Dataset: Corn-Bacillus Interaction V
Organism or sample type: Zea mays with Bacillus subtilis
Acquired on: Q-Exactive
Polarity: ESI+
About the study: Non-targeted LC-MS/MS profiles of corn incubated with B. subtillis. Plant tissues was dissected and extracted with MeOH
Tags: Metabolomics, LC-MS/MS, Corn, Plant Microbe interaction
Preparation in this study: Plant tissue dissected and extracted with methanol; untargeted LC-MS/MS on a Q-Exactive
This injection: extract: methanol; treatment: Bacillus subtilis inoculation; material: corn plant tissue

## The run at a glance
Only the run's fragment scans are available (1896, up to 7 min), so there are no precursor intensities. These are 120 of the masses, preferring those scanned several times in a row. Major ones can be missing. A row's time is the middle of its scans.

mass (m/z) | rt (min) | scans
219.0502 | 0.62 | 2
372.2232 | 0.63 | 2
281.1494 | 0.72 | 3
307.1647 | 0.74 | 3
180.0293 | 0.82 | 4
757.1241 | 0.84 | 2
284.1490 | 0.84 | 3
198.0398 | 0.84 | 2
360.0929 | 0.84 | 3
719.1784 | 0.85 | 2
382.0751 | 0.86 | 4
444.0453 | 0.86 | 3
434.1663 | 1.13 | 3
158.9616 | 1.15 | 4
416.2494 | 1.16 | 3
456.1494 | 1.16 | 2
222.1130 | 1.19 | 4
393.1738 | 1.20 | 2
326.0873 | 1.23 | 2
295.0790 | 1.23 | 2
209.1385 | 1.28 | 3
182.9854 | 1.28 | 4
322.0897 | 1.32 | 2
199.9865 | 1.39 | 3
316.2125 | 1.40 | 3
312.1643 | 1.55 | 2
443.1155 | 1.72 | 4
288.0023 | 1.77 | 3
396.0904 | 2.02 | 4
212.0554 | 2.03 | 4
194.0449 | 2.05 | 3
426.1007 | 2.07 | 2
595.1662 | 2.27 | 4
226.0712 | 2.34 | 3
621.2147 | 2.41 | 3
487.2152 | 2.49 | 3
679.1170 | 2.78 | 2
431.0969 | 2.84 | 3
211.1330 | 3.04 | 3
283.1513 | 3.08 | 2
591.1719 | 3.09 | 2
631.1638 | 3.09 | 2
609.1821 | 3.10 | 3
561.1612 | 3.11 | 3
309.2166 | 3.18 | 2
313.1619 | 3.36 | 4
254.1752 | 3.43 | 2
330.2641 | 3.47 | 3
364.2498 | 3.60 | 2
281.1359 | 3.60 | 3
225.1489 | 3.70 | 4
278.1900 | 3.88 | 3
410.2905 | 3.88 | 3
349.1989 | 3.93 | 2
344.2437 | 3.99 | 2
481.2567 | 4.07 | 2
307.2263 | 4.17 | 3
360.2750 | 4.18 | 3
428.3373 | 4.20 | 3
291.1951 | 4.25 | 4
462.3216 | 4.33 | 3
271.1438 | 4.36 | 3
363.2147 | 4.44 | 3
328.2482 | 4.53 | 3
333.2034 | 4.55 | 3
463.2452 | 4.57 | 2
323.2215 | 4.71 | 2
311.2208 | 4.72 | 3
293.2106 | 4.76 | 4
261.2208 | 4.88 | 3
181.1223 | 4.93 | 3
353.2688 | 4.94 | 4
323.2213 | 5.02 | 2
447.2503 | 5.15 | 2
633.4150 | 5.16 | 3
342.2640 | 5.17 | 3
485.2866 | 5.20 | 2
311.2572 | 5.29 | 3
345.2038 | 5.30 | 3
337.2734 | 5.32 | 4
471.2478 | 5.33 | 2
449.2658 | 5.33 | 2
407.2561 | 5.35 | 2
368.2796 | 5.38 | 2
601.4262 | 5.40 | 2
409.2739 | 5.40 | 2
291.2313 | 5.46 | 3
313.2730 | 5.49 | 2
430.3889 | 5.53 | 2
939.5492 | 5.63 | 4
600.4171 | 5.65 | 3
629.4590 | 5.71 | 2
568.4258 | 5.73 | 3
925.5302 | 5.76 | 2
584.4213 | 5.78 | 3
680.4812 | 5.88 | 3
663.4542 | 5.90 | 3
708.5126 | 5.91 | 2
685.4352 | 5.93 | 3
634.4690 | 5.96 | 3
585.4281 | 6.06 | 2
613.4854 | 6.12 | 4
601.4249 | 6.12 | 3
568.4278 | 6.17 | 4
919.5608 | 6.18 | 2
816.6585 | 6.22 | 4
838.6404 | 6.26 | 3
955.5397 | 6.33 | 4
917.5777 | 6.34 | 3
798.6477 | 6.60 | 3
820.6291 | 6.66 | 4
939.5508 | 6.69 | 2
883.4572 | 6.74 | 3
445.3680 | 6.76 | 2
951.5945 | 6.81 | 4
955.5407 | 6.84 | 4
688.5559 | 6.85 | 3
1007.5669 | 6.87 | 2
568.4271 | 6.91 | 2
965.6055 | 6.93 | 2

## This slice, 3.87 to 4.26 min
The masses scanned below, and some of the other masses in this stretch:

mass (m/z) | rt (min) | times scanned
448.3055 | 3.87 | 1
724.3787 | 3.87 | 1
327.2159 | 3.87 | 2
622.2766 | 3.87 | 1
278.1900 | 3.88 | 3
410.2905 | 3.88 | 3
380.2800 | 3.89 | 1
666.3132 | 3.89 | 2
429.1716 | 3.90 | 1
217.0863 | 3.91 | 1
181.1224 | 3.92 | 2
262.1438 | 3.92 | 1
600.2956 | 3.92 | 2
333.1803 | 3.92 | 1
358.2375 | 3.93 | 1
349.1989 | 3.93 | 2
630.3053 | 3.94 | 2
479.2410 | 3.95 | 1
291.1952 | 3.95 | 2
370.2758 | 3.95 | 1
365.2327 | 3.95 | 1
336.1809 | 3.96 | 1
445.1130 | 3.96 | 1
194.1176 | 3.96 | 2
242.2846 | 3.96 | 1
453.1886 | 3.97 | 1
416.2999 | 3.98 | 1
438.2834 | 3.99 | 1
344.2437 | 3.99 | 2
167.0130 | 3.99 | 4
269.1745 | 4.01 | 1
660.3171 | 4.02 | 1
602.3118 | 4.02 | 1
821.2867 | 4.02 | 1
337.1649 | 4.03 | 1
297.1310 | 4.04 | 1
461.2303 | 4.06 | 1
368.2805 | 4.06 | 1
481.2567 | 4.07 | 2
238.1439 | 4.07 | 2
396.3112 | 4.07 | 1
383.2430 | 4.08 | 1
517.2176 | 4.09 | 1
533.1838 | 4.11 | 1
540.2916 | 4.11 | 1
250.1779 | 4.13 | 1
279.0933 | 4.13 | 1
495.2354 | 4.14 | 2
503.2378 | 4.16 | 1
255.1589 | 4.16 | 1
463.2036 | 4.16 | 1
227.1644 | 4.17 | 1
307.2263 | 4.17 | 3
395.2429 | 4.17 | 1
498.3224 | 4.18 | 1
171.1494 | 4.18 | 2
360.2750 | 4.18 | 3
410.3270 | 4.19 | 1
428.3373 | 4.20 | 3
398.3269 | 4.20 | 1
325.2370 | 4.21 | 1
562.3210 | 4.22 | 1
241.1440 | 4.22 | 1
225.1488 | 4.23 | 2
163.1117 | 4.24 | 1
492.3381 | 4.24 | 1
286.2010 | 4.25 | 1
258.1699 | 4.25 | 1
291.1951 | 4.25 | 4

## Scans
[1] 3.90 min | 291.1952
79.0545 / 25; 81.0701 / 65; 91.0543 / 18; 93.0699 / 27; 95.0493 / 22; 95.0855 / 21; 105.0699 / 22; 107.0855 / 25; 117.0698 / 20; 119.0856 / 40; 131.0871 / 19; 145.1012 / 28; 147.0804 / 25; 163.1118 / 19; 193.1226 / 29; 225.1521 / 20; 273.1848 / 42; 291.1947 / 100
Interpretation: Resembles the [M+H-H2O]+ spectrum of FA 18:3;O2 (m/z 293.2111); the precursor differs by -H2. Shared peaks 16, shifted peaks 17. That gives C18H27O3+. The link is tentative.
Assigned peaks: m/z 291.1947 precursor; m/z 273.1848 C18H25O2+ (H2O lost); m/z 163.1118 C11H15O+ (C7H12O2 lost); m/z 147.0804 C10H11O+ (C8H16O2 lost); m/z 145.1012 C11H13+ (C7H14O3 lost); m/z 119.0856 C9H11+ (C9H16O3 lost); m/z 117.0698 C9H9+ (C9H18O3 lost); m/z 107.0855 C8H11+ (C10H16O3 lost); m/z 105.0699 C8H9+ (C10H18O3 lost); m/z 95.0855 C7H11+ (C11H16O3 lost); m/z 95.0493 C6H7O+ (C12H20O2 lost); m/z 93.0699 C7H9+ (C11H18O3 lost); m/z 91.0543 C7H7+; m/z 81.0701 C6H9+; m/z 79.0545 C6H7+

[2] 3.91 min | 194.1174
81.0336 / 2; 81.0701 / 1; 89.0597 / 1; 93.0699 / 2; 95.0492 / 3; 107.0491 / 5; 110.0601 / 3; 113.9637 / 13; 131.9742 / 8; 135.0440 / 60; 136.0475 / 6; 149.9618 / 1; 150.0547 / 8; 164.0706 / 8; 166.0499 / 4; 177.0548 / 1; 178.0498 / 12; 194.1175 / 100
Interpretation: Ion C11H16NO2+, likely [M+H]+ of C11H15NO2; structure open.
Assigned peaks: m/z 194.1175 precursor; m/z 164.0706 C9H10NO2+ (C2H6 lost); m/z 150.0547 C8H8NO2+ (C3H8 lost); m/z 135.0440 C8H7O2+ (C3H9N lost); m/z 110.0601 C6H8NO+ (C5H8O lost); m/z 107.0491 C7H7O+ (C4H9NO lost); m/z 95.0492 C6H7O+ (C5H9NO lost)

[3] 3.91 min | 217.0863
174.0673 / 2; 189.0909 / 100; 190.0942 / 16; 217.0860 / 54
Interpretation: Best ion formula, uncertain: C13H13O3+.
Assigned peaks: m/z 217.0860 precursor; m/z 189.0909 C12H13O2+ (CO lost)

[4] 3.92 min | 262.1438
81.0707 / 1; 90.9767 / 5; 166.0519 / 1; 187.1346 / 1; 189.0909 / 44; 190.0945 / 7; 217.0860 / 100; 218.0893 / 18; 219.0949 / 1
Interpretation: Best ion formula, uncertain: C15H20NO3+.
Assigned peaks: m/z 217.0860 C13H13O3+ (C2H7N lost); m/z 189.0909 C12H13O2+ (C3H7NO lost)

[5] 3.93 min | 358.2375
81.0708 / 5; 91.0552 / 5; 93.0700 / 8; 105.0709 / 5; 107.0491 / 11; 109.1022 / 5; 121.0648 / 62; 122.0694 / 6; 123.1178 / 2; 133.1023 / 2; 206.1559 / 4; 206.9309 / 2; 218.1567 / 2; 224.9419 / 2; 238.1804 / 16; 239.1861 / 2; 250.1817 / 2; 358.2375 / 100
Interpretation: Best ion formula, uncertain: C22H32NO3+.
Assigned peaks: m/z 358.2375 precursor; m/z 238.1804 C14H24NO2+ (C8H8O lost); m/z 121.0648 C8H9O+; m/z 109.1022 C8H13+; m/z 107.0491 C7H7O+; m/z 105.0709 C8H9+; m/z 93.0700 C7H9+; m/z 91.0552 C7H7+; m/z 81.0708 C6H9+

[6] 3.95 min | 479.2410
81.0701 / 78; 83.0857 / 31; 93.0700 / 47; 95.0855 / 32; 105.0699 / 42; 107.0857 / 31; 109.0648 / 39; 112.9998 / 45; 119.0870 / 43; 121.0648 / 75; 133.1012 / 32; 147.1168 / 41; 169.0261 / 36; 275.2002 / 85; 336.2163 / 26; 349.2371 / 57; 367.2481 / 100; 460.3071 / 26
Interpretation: Low-mass fragments fit 147.1168 C11H15+, 133.1012 C10H13+, 107.0857 C8H11+, 105.0699 C8H9+, 95.0855 C7H11+, 93.0700 C7H9+, 83.0857 C6H11+, 81.0701 C6H9+. Formula candidates: C22H40O9P+, score 0.45.

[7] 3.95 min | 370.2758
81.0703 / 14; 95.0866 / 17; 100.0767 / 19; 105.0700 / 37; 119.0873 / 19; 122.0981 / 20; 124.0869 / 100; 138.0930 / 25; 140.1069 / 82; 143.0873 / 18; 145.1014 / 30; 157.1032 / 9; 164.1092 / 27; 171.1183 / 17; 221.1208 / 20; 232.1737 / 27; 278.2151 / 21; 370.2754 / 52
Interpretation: Low-mass fragments fit 145.1014 C11H13+, 105.0700 C8H9+, 100.0767 C5H10NO+, 95.0866 C7H11+, 81.0703 C6H9+.

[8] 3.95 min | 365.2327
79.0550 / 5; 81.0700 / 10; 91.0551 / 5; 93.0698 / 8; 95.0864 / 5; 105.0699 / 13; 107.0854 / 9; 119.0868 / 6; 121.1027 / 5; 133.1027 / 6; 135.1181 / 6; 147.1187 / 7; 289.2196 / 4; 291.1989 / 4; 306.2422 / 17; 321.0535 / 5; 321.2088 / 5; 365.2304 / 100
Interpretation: Composition C21H33O5+; not identified further. This scan alone may not settle the call.

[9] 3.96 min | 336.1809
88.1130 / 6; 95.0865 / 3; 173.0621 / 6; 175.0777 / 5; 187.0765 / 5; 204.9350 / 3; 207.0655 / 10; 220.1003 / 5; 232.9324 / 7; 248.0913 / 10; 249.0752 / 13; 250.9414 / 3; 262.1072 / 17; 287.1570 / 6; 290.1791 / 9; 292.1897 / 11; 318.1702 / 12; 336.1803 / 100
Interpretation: Ion C18H26NO5+, likely [M+H]+ of C18H25NO5; structure open.
Assigned peaks: m/z 336.1803 precursor; m/z 318.1702 C18H24NO4+ (H2O lost); m/z 292.1897 C17H26NO3+ (CO2 lost); m/z 262.1072 C14H16NO4+ (C4H10O lost); m/z 249.0752 C13H13O5+ (C5H13N lost); m/z 248.0913 C13H14NO4+ (C5H12O lost); m/z 207.0655 C11H11O4+ (C7H15NO lost); m/z 187.0765 C12H11O2+ (C6H15NO3 lost); m/z 95.0865 C7H11+; m/z 88.1130 C5H14N+

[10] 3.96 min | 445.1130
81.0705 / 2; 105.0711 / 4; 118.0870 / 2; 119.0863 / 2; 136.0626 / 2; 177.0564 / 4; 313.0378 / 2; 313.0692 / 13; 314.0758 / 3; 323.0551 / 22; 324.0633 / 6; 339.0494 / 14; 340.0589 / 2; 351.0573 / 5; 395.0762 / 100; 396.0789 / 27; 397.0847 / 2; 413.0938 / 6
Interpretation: Best ion formula, uncertain: C22H21O10+.
Assigned peaks: m/z 395.0762 C21H15O8+; m/z 339.0494 C18H11O7+ (C4H10O3 lost); m/z 323.0551 C18H11O6+ (C4H10O4 lost); m/z 313.0692 C17H13O6+ (C5H8O4 lost)

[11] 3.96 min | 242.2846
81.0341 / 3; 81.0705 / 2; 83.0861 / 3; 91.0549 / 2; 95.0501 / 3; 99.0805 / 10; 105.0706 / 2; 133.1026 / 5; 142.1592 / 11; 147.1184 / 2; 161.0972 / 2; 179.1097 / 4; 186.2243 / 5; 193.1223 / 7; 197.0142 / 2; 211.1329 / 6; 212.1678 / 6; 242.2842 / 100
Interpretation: Composition C16H36N+; not identified further.

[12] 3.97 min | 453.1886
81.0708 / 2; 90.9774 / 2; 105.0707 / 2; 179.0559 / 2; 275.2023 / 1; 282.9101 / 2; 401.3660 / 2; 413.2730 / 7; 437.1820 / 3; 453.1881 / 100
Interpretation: Best ion formula, uncertain: C24H30NaO7+. Another ion of the same compound would help confirm this.

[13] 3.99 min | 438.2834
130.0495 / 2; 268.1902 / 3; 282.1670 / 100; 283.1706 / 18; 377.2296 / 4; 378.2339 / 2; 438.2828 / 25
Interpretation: Ion C22H41NNaO6+, likely [M+Na]+ of C22H41NO6; structure open. Another ion of the same compound would help confirm this.
Assigned peaks: m/z 438.2828 precursor; m/z 377.2296 C20H34NaO5+ (C2H7NO lost); m/z 282.1670 C13H25NNaO4+ (C9H16O2 lost)

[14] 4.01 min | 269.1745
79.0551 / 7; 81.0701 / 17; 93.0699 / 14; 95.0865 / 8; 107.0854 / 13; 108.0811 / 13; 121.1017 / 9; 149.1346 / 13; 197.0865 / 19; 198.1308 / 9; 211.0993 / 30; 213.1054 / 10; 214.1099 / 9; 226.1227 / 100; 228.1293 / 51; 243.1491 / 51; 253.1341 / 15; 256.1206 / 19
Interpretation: Best ion formula, uncertain: C15H25O4+. This scan alone may not settle the call. Much of the strong signal is not assigned to this ion.

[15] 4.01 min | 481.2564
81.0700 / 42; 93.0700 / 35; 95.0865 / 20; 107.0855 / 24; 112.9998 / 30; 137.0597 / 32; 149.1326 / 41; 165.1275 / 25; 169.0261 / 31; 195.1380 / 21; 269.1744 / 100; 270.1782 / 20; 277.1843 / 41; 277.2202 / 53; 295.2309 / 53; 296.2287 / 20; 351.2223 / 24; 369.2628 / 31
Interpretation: Low-mass fragments fit 149.1326 C11H17+, 107.0855 C8H11+, 95.0865 C7H11+, 93.0700 C7H9+, 81.0700 C6H9+.

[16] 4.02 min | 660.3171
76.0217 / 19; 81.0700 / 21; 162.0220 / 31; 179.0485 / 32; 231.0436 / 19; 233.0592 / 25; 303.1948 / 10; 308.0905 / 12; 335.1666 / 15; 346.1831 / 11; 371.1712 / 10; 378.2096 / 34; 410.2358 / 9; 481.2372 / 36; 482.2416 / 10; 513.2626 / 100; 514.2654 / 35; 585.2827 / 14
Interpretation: Mass differences fit C2H5NO2 to 585.2827. Low-mass fragments fit 81.0700 C6H9+.

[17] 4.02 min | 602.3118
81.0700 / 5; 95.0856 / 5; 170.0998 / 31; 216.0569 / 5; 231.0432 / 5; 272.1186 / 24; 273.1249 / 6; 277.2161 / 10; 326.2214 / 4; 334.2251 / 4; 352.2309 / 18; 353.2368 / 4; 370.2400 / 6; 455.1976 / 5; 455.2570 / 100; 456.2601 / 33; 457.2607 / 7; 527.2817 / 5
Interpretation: Best ion formula, uncertain: C28H48N3O9S+. Class: Carboxylic acids and derivatives. Another ion of the same compound would help confirm this.
Assigned peaks: m/z 527.2817 C26H43N2O7S+ (C2H5NO2 lost); m/z 277.2161 C18H29O2+; m/z 272.1186 C18H14N3+; m/z 170.0998 C9H16NS+; m/z 95.0856 C7H11+; m/z 81.0700 C6H9+

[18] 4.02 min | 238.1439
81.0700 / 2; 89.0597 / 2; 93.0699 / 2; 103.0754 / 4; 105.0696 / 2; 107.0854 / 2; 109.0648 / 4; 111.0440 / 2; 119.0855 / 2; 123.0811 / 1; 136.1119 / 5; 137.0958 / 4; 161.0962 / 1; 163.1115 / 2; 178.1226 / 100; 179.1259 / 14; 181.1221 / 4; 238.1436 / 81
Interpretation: Ion C13H20NO3+, likely [M+H]+ of C13H19NO3; structure open.
Assigned peaks: m/z 238.1436 precursor; m/z 178.1226 C11H16NO+ (C2H4O2 lost); m/z 137.0958 C9H13O+ (C4H7NO2 lost); m/z 136.1119 C9H14N+ (C4H6O3 lost); m/z 109.0648 C7H9O+ (C6H11NO2 lost); m/z 103.0754 C5H11O2+ (C8H9NO lost)

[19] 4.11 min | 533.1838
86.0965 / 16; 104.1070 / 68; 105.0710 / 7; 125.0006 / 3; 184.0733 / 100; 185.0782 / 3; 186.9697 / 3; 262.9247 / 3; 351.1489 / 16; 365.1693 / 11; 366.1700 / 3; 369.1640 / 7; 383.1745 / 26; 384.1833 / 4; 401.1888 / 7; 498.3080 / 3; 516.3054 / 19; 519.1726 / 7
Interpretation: Low-mass fragments fit 104.1070 C5H14NO+, 86.0965 C5H12N+. Possible markers: 104.1070 (choline).

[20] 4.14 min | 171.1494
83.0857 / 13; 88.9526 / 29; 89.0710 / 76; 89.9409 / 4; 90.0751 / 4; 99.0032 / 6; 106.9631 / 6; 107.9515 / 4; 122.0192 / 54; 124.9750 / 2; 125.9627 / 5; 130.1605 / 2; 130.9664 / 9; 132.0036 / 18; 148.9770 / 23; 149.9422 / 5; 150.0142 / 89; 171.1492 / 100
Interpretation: Best ion formula, uncertain: C9H19N2O+. May be an in-source fragment. Much of the strong signal is not assigned to this ion.

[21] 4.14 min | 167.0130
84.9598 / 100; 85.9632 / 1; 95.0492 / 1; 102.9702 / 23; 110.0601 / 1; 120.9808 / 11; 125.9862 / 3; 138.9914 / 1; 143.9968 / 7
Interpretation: Reads as inorganic or metal-containing ion.

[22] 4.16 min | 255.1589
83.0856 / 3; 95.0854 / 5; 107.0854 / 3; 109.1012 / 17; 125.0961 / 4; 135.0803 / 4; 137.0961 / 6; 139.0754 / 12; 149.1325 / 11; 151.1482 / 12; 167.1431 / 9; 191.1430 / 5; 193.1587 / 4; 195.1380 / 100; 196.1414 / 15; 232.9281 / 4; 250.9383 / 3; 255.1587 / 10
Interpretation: Ion C14H23O4+, likely [M+H]+ of C14H22O4; structure open.
Assigned peaks: m/z 255.1587 precursor; m/z 195.1380 C12H19O2+ (C2H4O2 lost); m/z 191.1430 C13H19O+ (CH2O2 + H2O lost); m/z 167.1431 C11H19O+ (C3H4O3 lost); m/z 151.1482 C11H19+ (C3H4O4 lost); m/z 149.1325 C11H17+ (C3H6O4 lost); m/z 139.0754 C8H11O2+ (C6H12O2 lost); m/z 137.0961 C9H13O+ (C5H10O3 lost); m/z 125.0961 C8H13O+ (C6H10O3 lost); m/z 109.1012 C8H13+ (C6H10O4 lost); m/z 95.0854 C7H11+ (C7H12O4 lost)

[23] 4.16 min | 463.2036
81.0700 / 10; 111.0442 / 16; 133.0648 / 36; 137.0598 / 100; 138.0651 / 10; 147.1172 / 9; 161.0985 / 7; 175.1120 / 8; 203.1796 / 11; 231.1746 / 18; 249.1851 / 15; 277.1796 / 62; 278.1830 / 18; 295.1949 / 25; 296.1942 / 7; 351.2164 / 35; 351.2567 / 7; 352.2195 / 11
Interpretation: Low-mass fragments fit 147.1172 C11H15+, 81.0700 C6H9+.

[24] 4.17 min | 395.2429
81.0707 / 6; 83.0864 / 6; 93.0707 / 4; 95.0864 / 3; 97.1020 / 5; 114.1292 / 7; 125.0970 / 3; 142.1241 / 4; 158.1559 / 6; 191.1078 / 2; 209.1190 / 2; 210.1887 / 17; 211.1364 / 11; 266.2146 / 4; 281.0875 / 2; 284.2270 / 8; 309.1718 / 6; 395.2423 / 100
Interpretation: Low-mass fragments fit 125.0970 C8H13O+, 97.1020 C7H13+, 95.0864 C7H11+, 93.0707 C7H9+, 83.0864 C6H11+, 81.0707 C6H9+.

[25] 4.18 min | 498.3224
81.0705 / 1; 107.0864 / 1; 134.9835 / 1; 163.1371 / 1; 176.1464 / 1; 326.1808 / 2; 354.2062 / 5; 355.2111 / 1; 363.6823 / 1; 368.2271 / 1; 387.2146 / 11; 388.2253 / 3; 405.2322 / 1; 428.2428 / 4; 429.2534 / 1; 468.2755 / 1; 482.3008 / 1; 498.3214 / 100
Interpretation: Low-mass fragments fit 107.0864 C8H11+, 81.0705 C6H9+.

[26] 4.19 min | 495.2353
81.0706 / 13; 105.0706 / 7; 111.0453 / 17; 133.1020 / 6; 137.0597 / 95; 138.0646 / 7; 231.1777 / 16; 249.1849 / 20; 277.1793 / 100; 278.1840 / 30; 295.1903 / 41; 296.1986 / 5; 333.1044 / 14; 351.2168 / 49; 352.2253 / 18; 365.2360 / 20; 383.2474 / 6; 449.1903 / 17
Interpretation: Low-mass fragments fit 133.1020 C10H13+, 105.0706 C8H9+, 81.0706 C6H9+.

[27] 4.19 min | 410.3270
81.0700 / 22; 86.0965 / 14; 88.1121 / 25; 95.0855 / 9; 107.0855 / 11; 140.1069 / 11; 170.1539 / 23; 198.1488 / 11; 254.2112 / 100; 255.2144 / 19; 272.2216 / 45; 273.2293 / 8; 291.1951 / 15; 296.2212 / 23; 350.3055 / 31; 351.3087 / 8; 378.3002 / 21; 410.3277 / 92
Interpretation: Best ion formula, uncertain: C24H44NO4+. This scan alone may not settle the call.
Assigned peaks: m/z 410.3277 precursor; m/z 378.3002 C23H40NO3+ (CH4O lost); m/z 350.3055 C22H40NO2+ (C2H4O2 lost); m/z 296.2212 C17H30NO3+ (C7H14O lost); m/z 272.2216 C15H30NO3+ (C9H14O lost); m/z 254.2112 C15H28NO2+ (C9H16O2 lost); m/z 198.1488 C11H20NO2+; m/z 170.1539 C10H20NO+; m/z 140.1069 C8H14NO+; m/z 107.0855 C8H11+; m/z 95.0855 C7H11+; m/z 88.1121 C5H14N+; m/z 86.0965 C5H12N+; m/z 81.0700 C6H9+

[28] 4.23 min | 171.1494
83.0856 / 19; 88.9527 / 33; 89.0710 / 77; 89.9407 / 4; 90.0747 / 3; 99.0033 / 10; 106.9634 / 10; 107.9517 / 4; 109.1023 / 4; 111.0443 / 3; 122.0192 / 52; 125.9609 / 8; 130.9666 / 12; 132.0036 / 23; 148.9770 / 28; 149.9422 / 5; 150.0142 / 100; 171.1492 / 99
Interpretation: Best ion formula, uncertain: C9H19N2O+. This spectrum alone may not be enough to confirm it. Much of the strong signal is not assigned to this ion.

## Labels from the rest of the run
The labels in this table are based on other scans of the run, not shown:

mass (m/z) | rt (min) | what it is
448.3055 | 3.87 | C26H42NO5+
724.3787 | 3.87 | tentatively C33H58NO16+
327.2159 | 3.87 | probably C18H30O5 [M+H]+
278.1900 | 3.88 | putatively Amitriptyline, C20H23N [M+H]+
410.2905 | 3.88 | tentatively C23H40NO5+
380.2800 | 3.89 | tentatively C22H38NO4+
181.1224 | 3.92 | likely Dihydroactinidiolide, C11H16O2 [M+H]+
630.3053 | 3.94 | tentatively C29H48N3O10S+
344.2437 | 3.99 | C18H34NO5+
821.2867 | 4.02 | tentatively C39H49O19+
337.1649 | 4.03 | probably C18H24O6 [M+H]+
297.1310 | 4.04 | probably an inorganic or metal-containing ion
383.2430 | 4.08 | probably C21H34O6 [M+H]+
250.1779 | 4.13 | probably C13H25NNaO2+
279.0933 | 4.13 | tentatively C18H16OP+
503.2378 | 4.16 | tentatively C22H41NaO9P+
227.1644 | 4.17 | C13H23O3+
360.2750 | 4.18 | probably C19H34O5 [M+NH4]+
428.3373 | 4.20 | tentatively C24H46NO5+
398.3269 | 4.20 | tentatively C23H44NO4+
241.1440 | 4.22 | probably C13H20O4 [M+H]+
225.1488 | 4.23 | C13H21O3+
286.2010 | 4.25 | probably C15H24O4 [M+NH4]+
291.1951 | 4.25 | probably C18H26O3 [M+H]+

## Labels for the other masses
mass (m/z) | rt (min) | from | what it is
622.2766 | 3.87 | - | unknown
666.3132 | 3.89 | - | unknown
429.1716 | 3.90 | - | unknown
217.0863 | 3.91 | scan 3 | tentatively C13H13O3+
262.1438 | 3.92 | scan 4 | tentatively C15H20NO3+
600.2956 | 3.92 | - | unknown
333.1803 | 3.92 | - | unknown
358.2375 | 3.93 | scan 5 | tentatively C22H32NO3+
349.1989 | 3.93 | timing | probably [M+Na]+ of the molecule that gives 327.2159 (C18H30O5)
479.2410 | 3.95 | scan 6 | unknown
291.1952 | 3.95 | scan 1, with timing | probably [M+H-2H2O]+ of the molecule that gives 327.2159 (C18H30O5)
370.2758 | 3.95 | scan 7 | unknown
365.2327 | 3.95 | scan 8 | probably C21H33O5+
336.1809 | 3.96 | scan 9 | probably C18H25NO5 [M+H]+
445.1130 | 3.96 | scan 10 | tentatively C22H21O10+
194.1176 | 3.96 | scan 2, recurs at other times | probably C11H15NO2 [M+H]+ (perhaps background, or a peak's tail)
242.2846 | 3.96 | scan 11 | probably C16H36N+
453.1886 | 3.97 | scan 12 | tentatively C24H30NaO7+
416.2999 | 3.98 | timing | probably [M+H]+ of the molecule that gives 438.2834 (C22H41NO6)
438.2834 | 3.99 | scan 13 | probably C22H41NO6 [M+Na]+
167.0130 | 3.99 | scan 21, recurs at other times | probably an inorganic or metal-containing ion (perhaps background, or a peak's tail)
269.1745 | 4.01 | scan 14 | tentatively C15H25O4+ (the spectrum may be mixed)
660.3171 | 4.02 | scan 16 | unknown
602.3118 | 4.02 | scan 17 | tentatively C28H48N3O9S+
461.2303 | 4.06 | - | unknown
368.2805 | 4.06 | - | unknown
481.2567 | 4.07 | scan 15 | unknown
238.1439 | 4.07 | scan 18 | probably C13H19NO3 [M+H]+
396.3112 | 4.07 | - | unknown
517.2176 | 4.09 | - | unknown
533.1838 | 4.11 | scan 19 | unknown
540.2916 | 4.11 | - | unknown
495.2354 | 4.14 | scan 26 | unknown
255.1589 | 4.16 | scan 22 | probably C14H22O4 [M+H]+
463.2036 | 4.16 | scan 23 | unknown
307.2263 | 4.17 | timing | probably [M+H-2H2O]+ of the molecule that gives 360.2750 (C19H34O5)
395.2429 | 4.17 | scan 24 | unknown
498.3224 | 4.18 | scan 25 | unknown
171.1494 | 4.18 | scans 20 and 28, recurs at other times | tentatively C9H19N2O+ (the spectrum may be mixed) (perhaps background, or a peak's tail)
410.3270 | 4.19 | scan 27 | tentatively C24H44NO4+
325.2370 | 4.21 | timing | probably [M+H-H2O]+ of the molecule that gives 360.2750 (C19H34O5)
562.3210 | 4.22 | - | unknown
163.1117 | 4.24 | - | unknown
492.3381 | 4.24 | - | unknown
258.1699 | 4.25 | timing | probably [M+NH4]+ of the molecule that gives 241.1440 (C13H20O4)

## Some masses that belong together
- At 3.87 min, 3 masses probably come from one molecule, C18H30O5: 327.2159 [M+H]+, 349.1989 [M+Na]+ and 291.1952 [M+H-2H2O]+.
- At 3.99 min, 2 masses probably come from one molecule, C22H41NO6: 438.2834 [M+Na]+ and 416.2999 [M+H]+.
- At 4.18 min, 3 masses probably come from one molecule, C19H34O5: 360.2750 [M+NH4]+, 325.2370 [M+H-H2O]+ and 307.2263 [M+H-2H2O]+.
- At 4.22 min, 2 masses probably come from one molecule, C13H20O4: 241.1440 [M+H]+ and 258.1699 [M+NH4]+.